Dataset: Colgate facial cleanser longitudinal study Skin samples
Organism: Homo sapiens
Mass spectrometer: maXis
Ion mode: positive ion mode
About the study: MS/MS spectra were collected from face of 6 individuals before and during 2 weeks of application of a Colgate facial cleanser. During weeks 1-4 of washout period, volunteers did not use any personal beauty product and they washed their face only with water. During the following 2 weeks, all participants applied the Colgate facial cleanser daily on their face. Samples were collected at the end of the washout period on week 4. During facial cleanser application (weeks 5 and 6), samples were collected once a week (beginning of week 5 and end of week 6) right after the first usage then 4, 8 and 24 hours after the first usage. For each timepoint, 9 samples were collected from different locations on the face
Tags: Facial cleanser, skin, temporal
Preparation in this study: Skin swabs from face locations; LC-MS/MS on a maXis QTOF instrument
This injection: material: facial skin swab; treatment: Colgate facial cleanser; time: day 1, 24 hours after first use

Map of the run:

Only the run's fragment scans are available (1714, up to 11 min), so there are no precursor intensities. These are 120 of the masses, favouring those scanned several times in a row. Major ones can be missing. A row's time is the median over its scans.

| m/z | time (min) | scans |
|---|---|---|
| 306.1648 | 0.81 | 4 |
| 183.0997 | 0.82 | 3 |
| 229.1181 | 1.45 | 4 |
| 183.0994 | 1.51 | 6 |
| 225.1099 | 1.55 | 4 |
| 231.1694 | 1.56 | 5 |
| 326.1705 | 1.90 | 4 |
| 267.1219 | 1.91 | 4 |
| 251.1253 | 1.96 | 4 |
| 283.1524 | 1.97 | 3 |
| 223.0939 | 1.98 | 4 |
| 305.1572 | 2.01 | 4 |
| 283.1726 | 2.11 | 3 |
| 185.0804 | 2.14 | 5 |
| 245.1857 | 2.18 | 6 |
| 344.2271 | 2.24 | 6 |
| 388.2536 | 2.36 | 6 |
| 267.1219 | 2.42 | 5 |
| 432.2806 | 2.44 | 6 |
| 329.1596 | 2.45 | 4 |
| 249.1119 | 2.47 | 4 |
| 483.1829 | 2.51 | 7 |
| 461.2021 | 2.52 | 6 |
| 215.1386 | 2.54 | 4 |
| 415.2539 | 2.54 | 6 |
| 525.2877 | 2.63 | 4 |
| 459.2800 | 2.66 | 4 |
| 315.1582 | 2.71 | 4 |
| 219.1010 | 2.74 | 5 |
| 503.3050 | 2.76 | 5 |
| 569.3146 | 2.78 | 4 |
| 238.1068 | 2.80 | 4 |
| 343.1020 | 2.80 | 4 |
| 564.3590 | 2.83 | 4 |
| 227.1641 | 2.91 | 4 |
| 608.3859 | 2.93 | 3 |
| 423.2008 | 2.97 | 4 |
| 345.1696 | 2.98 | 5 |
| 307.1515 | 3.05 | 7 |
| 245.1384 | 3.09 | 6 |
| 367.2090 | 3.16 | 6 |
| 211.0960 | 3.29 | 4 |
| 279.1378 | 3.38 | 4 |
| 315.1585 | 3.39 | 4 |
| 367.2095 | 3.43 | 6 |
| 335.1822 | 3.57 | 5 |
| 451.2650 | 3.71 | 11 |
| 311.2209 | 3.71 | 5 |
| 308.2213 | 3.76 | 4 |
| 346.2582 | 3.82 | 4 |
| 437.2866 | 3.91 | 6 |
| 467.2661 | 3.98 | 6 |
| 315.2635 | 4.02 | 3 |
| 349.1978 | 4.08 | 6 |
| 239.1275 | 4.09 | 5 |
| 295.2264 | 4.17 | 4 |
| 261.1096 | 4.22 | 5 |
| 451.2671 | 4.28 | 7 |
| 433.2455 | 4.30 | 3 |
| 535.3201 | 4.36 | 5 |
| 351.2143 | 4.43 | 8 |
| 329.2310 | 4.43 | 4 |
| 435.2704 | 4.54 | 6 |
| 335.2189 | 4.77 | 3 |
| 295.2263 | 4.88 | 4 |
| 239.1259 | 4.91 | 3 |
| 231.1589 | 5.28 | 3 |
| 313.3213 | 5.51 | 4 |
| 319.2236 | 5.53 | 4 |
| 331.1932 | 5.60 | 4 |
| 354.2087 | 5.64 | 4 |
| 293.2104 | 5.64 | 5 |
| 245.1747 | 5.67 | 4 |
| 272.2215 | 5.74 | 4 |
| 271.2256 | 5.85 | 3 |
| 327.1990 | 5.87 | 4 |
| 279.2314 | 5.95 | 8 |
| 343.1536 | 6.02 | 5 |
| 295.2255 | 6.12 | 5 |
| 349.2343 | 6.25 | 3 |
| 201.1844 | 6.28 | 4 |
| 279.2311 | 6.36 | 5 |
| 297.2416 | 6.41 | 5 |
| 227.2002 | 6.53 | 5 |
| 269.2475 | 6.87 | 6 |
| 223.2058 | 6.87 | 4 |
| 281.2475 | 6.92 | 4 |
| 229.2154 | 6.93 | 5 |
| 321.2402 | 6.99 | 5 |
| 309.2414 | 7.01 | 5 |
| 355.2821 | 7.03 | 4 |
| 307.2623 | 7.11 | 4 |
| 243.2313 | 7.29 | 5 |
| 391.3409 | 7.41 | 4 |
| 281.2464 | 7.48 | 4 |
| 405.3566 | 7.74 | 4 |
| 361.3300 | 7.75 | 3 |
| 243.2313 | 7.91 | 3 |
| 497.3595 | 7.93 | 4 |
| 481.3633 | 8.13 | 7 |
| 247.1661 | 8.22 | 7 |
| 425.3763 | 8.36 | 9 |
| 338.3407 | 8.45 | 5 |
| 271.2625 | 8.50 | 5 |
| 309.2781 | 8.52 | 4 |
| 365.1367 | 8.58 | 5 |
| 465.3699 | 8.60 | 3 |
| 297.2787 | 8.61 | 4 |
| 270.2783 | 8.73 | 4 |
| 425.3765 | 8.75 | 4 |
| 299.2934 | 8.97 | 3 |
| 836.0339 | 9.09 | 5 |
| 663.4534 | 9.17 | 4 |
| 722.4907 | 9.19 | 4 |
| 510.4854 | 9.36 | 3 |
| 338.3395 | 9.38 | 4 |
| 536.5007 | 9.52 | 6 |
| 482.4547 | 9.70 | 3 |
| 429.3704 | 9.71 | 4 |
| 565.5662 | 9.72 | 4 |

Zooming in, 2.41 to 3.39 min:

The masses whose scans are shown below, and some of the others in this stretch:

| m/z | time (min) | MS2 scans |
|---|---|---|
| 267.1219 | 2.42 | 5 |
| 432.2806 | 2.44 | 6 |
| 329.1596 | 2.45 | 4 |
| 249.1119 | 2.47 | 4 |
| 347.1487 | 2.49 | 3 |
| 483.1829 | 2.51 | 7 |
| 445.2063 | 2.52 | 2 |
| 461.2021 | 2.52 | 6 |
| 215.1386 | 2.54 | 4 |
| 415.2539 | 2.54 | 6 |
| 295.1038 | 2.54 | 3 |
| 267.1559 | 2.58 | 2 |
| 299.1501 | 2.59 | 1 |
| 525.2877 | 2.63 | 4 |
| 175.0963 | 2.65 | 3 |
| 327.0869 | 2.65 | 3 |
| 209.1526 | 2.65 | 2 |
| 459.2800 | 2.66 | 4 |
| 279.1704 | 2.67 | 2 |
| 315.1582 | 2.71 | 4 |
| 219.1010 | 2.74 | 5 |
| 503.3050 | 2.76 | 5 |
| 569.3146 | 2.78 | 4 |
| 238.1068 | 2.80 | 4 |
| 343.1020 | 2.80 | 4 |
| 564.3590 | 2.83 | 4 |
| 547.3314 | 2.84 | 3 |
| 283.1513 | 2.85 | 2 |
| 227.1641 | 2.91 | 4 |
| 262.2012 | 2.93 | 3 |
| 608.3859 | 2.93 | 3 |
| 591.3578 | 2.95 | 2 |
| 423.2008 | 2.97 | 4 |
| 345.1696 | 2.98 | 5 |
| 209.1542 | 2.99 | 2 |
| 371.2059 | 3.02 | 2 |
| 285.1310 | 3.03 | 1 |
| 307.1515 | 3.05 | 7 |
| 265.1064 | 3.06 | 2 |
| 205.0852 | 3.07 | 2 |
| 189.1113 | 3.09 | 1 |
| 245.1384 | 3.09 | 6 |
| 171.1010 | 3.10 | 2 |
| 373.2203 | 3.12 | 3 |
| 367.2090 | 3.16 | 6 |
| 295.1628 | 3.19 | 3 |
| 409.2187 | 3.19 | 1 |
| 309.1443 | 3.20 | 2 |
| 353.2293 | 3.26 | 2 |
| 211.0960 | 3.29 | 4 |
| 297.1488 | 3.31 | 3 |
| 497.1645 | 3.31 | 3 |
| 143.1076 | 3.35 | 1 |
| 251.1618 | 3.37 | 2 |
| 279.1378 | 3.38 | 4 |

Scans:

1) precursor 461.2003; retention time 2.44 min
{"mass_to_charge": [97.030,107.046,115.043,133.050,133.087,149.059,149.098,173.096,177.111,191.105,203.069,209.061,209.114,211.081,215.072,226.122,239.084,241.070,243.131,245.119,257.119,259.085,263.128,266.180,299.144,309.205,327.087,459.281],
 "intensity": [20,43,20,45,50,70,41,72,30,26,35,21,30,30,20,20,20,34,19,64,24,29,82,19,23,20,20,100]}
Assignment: Best ion formula, uncertain: C21H33O11+. (p = 0.82).
Peak assignments:
309.205: C18H29O4+
263.128: C15H19O4+
245.119: C15H17O3+
241.070: C11H13O6+
239.084: C19H11+
215.072: C13H11O3+
211.081: C7H15O7+
203.069: C12H11O3+
191.105: C12H15O2+
177.111: C8H17O4+
173.096: C12H13O+
149.059: C9H9O2+
133.087: C6H13O3+
133.050: C5H9O4+
Structure candidates for C21H32O11 [M+H]+, most likely first:
CC(O)CCc1ccc(OC2OC(COC3OC(CO)C(O)C3O)C(O)C(O)C2O)cc1 (0.14)
CC(CCc1ccc(O)cc1)OC1OC(COC2OCC(O)(CO)C2O)C(O)C(O)C1O (0.09)
CC(CCc1ccc(O)cc1)OC1OC(COC2OC(CO)C(O)C2O)C(O)C(O)C1O (0.07)
CC(CCc1ccc(O)cc1)OC1OC(COC2OCC(O)C(O)C2O)C(O)C(O)C1O (0.05)
none of these (0.65)

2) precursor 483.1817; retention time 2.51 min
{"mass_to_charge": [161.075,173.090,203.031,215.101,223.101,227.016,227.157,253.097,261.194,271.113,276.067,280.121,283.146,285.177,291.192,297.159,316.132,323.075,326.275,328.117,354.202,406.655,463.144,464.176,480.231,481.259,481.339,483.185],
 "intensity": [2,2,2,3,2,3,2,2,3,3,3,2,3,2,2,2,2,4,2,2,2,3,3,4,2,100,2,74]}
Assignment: Ion formula C21H32NaO11+; adduct and structure open. Another ion of the same compound would help confirm this.

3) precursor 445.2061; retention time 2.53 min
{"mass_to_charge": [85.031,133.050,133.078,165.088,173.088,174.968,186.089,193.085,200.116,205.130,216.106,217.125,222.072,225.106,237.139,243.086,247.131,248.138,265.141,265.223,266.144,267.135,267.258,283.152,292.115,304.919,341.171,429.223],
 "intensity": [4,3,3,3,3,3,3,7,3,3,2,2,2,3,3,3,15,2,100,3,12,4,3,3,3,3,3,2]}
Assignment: C21H33O10+; most likely C21H32O10 as [M+H]+. No structure assigned. (p = 0.84).
Peak assignments:
265.141: C15H21O4+
247.131: C15H19O3+
193.085: C11H13O3+
Structure candidates for C21H32O10 [M+H]+, most likely first:
dihydrophaseic acid 4-O-glucoside, CC(C=CC1(O)C2(C)COC1(C)CC(OC1OC(CO)C(O)C(O)C1O)C2)=CC(=O)O (0.14)
none of these (0.86)

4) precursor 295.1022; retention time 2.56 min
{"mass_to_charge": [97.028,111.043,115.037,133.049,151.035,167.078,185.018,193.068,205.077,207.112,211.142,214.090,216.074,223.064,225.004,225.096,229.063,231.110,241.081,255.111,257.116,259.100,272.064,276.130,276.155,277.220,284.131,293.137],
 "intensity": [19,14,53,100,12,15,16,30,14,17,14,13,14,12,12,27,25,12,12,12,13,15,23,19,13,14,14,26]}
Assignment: Ion formula C11H19O9+; adduct and structure open. Some main peaks are unassigned, so the spectrum may be mixed.

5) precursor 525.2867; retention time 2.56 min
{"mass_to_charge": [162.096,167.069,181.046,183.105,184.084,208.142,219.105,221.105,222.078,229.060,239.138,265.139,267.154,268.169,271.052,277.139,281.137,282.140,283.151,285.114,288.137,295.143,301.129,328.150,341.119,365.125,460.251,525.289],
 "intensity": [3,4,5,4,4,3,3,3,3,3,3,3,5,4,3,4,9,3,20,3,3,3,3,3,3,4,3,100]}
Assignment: Ion formula C22H46NaO12+; adduct and structure open. Another ion of the same compound would help confirm this.

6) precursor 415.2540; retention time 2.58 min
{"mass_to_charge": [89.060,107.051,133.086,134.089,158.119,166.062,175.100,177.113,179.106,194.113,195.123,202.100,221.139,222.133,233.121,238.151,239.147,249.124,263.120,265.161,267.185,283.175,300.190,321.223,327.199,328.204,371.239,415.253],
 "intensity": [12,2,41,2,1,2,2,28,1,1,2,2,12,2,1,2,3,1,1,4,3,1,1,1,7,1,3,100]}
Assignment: Level 3: C18H38O10 | [M+H]+ | Nonaethylene glycol or isomer | OCCOCCOCCOCCOCCOCCOCCOCCOCCO. (Organic oxygen compounds > Organooxygen compounds).
Peak assignments:
415.253: C18H39O10+ precursor
327.199: C14H31O8+ loss of C4H8O2
283.175: C12H27O7+
239.147: C10H23O6+
221.139: C10H21O5+
195.123: C8H19O5+
177.113: C8H17O4+
133.086: C6H13O3+
89.060: C4H9O2+

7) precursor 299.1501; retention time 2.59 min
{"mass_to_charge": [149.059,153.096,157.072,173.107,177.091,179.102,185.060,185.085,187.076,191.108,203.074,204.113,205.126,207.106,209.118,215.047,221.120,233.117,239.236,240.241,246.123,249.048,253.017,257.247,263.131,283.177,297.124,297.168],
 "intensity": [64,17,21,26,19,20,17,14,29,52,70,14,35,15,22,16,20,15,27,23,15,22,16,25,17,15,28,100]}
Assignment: Best ion formula, uncertain: C15H23O6+. A better scan would help confirm this. Some main peaks are unassigned, so the spectrum may be mixed.

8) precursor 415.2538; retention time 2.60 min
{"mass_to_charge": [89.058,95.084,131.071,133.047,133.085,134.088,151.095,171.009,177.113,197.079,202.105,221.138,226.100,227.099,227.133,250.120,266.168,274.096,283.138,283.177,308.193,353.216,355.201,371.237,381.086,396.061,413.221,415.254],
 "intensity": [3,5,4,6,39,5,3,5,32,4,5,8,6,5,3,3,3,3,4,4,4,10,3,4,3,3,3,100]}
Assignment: [M+H]+ of C18H38O10; best candidate, uncertain: Nonaethylene glycol, OCCOCCOCCOCCOCCOCCOCCOCCOCCO. (p = 0.60). Class: Organooxygen compounds.
Peak assignments:
415.254: C18H39O10+ precursor
353.216: C16H33O8+ loss of C2H6O2
283.177: C12H27O7+
283.138: C11H23O8+
221.138: C10H21O5+
197.079: C10H13O4+
177.113: C8H17O4+
133.085: C6H13O3+
131.071: C6H11O3+
Structure candidates for C18H38O10 [M+H]+, most likely first:
Nonaethylene glycol, OCCOCCOCCOCCOCCOCCOCCOCCOCCO (0.60)
OCCOCCOCCOCC(COCCO)COCCOCCOCCO (0.06)
OCCOCCOCCOCCOCCOCC(O)CCC(CO)(CO)CO (0.05)
none of these (0.29)

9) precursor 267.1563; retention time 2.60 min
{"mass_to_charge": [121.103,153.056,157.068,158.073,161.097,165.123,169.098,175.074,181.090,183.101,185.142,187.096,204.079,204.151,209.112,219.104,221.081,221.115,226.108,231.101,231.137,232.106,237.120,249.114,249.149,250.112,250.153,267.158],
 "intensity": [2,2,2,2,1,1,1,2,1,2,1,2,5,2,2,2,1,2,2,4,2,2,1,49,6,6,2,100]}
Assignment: Best ion formula, uncertain: C15H23O4+. A better scan would help confirm this.

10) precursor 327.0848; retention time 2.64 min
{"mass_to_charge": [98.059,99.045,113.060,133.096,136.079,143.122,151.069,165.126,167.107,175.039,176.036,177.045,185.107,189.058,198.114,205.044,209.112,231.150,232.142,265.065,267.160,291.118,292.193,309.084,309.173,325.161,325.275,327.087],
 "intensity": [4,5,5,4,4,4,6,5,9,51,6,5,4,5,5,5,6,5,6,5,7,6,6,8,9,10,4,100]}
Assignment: Best ion formula, uncertain: C18H15O6+.

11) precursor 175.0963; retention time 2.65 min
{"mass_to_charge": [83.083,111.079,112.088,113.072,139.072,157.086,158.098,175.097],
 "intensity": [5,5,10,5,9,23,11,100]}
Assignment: Ion formula C8H15O4+; adduct and structure open. A better scan would help confirm this.

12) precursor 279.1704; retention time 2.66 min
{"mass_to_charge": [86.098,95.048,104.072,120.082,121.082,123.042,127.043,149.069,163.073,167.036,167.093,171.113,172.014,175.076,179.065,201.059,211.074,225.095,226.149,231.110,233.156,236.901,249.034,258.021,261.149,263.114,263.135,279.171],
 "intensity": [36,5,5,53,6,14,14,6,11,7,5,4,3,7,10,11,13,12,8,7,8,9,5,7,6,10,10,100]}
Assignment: C15H23N2O3+; most likely C15H22N2O3 as [M+H]+. No structure assigned.

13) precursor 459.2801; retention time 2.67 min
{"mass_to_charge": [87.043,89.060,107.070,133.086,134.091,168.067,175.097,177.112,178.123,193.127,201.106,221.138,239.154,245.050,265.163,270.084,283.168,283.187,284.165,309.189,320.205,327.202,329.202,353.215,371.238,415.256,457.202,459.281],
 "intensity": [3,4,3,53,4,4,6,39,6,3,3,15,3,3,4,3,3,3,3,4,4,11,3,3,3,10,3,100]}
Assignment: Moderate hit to decaethylene glycol, OCCOCCOCCOCCOCCOCCOCCOCCOCCOCCO; C20H42O11 as [M+H]+. The formula is firmer than the structure. (Organic oxygen compounds / Organooxygen compounds).
Peak assignments:
459.281: C20H43O11+ precursor
415.256: C18H39O10+ loss of C2H4O
353.215: C16H33O8+
327.202: C14H31O8+
309.189: C14H29O7+
265.163: C12H25O6+
221.138: C10H21O5+
177.112: C8H17O4+
175.097: C8H15O4+
133.086: C6H13O3+
107.070: C4H11O3+
89.060: C4H9O2+
87.043: C4H7O2+

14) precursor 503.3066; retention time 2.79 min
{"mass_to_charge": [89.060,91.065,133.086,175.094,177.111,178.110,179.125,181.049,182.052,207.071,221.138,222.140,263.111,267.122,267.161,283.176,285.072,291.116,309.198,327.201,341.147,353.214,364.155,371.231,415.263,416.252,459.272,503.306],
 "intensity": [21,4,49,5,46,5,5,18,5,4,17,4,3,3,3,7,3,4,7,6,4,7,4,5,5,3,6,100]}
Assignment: Ion formula C22H47O12+; adduct and structure open. (p = 1.00). Class: Organooxygen compounds.
Peak assignments:
503.306: C22H47O12+ precursor
353.214: C16H33O8+
327.201: C14H31O8+
283.176: C12H27O7+
267.161: C15H23O4+
267.122: C14H19O5+
263.111: C11H19O7+
221.138: C10H21O5+
181.049: C9H9O4+
177.111: C8H17O4+
133.086: C6H13O3+
89.060: C4H9O2+

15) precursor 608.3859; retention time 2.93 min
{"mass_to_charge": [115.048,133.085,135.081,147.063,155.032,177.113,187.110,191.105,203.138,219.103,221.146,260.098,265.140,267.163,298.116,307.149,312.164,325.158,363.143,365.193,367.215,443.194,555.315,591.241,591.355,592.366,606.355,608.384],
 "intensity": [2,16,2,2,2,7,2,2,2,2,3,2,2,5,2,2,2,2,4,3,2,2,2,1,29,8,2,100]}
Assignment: Best structure, with high confidence: HO-PEG13-OH, OCCOCCOCCOCCOCCOCCOCCOCCOCCOCCOCCOCCOCCO (C26H54O14, [M+NH4]+). (p = 1.00). Class: Organooxygen compounds.
Peak assignments:
608.384: C26H58NO14+ precursor
591.355: C26H55O14+ loss of NH3
312.164: C12H26NO8+
260.098: C7H18NO9+
219.103: C13H15O3+
191.105: C12H15O2+
177.113: C8H17O4+ (piece *CCOCCOCCOCCO)
155.032: C7H7O4+
135.081: C9H11O+
133.085: C6H13O3+ (piece *CCOCCOCCO)
Structure candidates for C26H54O14 [M+NH4]+, most likely first:
HO-PEG13-OH, OCCOCCOCCOCCOCCOCCOCCOCCOCCOCCOCCOCCOCCO (1.00)
none of these (0.00)

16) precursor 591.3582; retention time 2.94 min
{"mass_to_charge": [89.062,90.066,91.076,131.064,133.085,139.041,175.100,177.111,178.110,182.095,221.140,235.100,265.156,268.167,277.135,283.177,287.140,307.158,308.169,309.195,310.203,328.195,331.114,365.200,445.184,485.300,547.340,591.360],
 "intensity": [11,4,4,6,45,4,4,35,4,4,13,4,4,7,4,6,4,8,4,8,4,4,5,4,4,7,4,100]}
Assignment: Elutes with scan 15, and the two masses fit one molecule, C26H54O14, as [M+NH4]+ there and [M+H]+ here. Likely HO-PEG13-OH, OCCOCCOCCOCCOCCOCCOCCOCCOCCOCCOCCOCCOCCO (C26H54O14, [M+H]+). (p = 0.83). Class: Organooxygen compounds.
Peak assignments:
591.360: C26H55O14+ precursor
283.177: C12H27O7+ (piece *OCCOCCOCCOCCOCCOCCO)
177.111: C8H17O4+ (piece *CCOCCOCCOCCO)
133.085: C6H13O3+ (piece *CCOCCOCCO)
91.076: C4H11O2+ (piece *CCOCCO)
Structure candidates for C26H54O14 [M+H]+, most likely first:
HO-PEG13-OH, OCCOCCOCCOCCOCCOCCOCCOCCOCCOCCOCCOCCOCCO (0.83)
none of these (0.17)

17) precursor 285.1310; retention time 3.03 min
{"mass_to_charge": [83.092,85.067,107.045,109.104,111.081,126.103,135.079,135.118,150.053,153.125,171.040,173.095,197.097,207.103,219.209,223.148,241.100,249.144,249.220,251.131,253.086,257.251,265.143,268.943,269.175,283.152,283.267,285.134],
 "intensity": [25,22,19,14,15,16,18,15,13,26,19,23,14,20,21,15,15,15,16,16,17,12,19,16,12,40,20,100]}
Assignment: Low-mass fragments fit 135.118 C10H15+, 111.081 C7H11O+.

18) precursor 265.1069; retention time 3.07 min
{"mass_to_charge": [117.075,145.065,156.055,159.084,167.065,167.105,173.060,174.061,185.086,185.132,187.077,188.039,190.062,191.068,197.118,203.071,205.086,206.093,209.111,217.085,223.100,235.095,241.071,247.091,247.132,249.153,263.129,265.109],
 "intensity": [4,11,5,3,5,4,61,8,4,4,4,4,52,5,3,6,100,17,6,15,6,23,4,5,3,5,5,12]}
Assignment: Ion formula C14H17O5+; adduct and structure open. (p = 1.00).
Peak assignments:
265.109: C14H17O5+ precursor
235.095: C13H15O4+ loss of CH2O
217.085: C13H13O3+ loss of CH4O2
205.086: C12H13O3+ loss of C2H4O2
203.071: C12H11O3+ loss of C2H6O2
191.068: C11H11O3+ loss of C3H6O2
173.060: C11H9O2+ loss of C3H8O3
145.065: C10H9O+

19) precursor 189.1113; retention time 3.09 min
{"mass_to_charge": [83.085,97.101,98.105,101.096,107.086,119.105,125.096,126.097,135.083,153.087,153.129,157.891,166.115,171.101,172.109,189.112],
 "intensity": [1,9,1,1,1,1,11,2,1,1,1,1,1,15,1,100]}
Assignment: Level 2: Azelaic acid | C9H16O4 | [M+H]+ | O=C(O)CCCCCCCC(=O)O No standard was run, so an isomer is possible.
Peak assignments:
189.112: C9H17O4+ precursor
171.101: C9H15O3+ loss of H2O
125.096: C8H13O+ loss of CH2O2 + H2O
107.086: C8H11+
101.096: C6H13O+ loss of C3H4O3
97.101: C7H13+ loss of C2H4O4
83.085: C6H11+

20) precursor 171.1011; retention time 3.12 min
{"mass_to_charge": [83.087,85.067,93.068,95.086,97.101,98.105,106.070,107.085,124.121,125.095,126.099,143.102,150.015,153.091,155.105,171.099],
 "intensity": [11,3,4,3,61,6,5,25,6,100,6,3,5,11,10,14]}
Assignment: Elutes with scan 19, and the two masses fit one molecule, C9H16O4, as [M+H]+ there and [M+H-H2O]+ here. So this ion is probably C9H15O3+.
Peak assignments:
171.099: C9H15O3+ precursor
153.091: C9H13O2+ loss of H2O
125.095: C8H13O+ loss of CH2O2
107.085: C8H11+ loss of CH2O2 + H2O
97.101: C7H13+ loss of C2H2O3
Structure candidates for C9H14O3 [M+H]+, most likely first:
3-butyl-3-methyloxolane-2,5-dione, CCCCC1(C)CC(=O)OC1=O (0.05)
3,3,4,4-tetramethyloxane-2,6-dione, CC1(C)CC(=O)OC(=O)C1(C)C (0.05)
3-methyl-3-propyloxane-2,6-dione, CCCC1(C)CCC(=O)OC1=O (0.03)
none of these (0.87)

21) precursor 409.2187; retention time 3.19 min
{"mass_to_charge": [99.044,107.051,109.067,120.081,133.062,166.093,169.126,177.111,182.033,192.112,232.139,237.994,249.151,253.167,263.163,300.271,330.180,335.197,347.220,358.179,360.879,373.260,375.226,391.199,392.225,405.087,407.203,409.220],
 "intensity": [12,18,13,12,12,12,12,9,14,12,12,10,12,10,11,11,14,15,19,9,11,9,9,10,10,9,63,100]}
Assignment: Losses from the precursor: C6H10O4 to 263.163. Low-mass fragments fit 120.081 C8H10N+. Commonly read as 120.081 (phenylalanine immonium), though other structures fit.

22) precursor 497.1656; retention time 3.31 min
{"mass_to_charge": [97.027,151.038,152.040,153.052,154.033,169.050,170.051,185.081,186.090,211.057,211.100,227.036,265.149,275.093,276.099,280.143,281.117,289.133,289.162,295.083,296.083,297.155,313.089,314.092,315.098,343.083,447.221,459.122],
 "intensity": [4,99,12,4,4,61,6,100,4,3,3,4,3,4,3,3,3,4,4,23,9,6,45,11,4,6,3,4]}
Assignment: C23H29O12+; most likely C23H28O12 as [M+H]+. No structure assigned. (p = 0.97).
Peak assignments:
295.083: C14H15O7+
275.093: C15H15O5+
185.081: C9H13O4+
169.050: C8H9O4+
151.038: C8H7O3+
97.027: C5H5O2+
Structure candidates for C23H28O12 [M+H]+, most likely first:
COc1cc(C(=O)OCC2OC(Oc3cc(OC)c(OC)c(OC)c3)C(O)C(O)C2O)ccc1O (0.44)
none of these (0.56)

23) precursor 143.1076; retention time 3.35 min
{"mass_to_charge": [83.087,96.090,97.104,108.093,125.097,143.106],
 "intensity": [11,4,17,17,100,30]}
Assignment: C8H15O2+; most likely C8H14O2 as [M+H]+. No structure assigned. (p = 0.86).
Peak assignments:
143.106: C8H15O2+ precursor
125.097: C8H13O+ loss of H2O
83.087: C6H11+ loss of C2H4O2
Structure candidates for C8H14O2 [M+H]+, most likely first:
CCCC1CCCC(=O)O1 (0.10)
5-ethyl-6-methyloxan-2-one, CCC1CCC(=O)OC1C (0.07)
gamma-Octanolactone, CCCCC1CCC(=O)O1 (0.04)
none of these (0.79)

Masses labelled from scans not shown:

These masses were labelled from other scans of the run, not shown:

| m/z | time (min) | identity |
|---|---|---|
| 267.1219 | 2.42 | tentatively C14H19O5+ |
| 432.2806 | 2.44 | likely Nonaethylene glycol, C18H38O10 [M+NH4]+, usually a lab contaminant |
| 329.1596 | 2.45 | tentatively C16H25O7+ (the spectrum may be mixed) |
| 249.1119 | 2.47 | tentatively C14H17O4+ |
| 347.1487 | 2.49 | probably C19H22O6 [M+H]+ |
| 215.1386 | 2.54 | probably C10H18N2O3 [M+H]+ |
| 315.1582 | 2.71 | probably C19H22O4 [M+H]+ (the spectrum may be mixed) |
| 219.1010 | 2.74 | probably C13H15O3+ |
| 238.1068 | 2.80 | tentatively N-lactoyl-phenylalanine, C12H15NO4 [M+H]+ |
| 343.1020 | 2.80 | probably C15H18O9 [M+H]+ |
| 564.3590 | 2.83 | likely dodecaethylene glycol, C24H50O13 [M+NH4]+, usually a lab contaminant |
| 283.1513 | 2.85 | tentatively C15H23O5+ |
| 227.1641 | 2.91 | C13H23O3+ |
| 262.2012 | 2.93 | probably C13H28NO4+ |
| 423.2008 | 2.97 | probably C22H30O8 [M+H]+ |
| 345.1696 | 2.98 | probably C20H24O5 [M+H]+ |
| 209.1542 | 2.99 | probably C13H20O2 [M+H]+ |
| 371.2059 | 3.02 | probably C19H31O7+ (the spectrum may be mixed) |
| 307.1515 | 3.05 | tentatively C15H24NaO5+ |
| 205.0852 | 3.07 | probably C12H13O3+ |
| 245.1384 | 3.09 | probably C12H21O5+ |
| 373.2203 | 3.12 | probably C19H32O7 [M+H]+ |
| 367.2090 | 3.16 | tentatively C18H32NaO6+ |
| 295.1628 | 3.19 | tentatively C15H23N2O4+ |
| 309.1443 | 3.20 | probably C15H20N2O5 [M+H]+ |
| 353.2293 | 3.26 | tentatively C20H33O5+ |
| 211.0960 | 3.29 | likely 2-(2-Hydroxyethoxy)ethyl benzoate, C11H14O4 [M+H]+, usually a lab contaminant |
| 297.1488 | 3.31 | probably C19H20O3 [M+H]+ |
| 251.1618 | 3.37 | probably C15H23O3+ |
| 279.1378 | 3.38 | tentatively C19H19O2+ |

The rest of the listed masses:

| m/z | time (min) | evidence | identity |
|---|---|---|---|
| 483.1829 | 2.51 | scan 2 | probably C21H32NaO11+ |
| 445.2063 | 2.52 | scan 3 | probably C21H32O10 [M+H]+ |
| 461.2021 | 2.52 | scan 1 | tentatively C21H33O11+ |
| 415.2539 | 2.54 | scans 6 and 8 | tentatively Nonaethylene glycol or an isomer, C18H38O10 [M+H]+, usually a lab contaminant |
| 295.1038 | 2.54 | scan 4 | probably C11H19O9+ (the spectrum may be mixed) |
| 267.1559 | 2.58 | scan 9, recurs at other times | tentatively C15H23O4+ (perhaps background, or a peak's tail) |
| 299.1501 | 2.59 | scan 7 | tentatively C15H23O6+ (the spectrum may be mixed) |
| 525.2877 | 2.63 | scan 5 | probably C22H46NaO12+ |
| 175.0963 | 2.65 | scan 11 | probably C8H15O4+ |
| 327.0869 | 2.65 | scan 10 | tentatively C18H15O6+ |
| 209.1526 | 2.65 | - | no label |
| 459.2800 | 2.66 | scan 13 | tentatively decaethylene glycol or an isomer, C20H42O11 [M+H]+, usually a lab contaminant |
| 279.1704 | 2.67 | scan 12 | probably C15H22N2O3 [M+H]+ |
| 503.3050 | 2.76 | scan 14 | C22H47O12+, in a PEG-type series, so probably a contaminant |
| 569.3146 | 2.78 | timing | probably [M+Na]+ of the molecule that gives 564.3590 (likely dodecaethylene glycol), usually a lab contaminant |
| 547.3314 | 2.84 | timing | probably [M+H]+ of the molecule that gives 564.3590 (likely dodecaethylene glycol), usually a lab contaminant |
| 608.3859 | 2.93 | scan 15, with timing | probably [M+NH4]+ of the molecule that gives 591.3578 (likely HO-PEG13-OH), usually a lab contaminant |
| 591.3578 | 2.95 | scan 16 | likely HO-PEG13-OH, C26H54O14 [M+H]+, usually a lab contaminant |
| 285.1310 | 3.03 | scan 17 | no label |
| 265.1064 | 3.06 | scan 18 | C14H17O5+ |
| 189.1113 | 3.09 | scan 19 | putatively Azelaic acid, C9H16O4 [M+H]+ |
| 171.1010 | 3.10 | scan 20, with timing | probably [M+H-H2O]+ of the molecule that gives 189.1113 (putatively Azelaic acid) |
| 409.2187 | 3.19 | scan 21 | no label |
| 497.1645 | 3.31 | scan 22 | probably C23H28O12 [M+H]+ |
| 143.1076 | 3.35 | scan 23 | probably C8H14O2 [M+H]+ |

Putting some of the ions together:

- At 2.83 min, 3 masses probably come from one molecule, likely dodecaethylene glycol (C24H50O13), usually a lab contaminant: 564.3590 [M+NH4]+, 547.3314 [M+H]+ and 569.3146 [M+Na]+.
- At 2.95 min, 2 masses probably come from one molecule, likely HO-PEG13-OH (C26H54O14), usually a lab contaminant: 591.3578 [M+H]+ and 608.3859 [M+NH4]+.
- At 3.09 min, 2 masses probably come from one molecule, putatively Azelaic acid (C9H16O4): 189.1113 [M+H]+ and 171.1010 [M+H-H2O]+.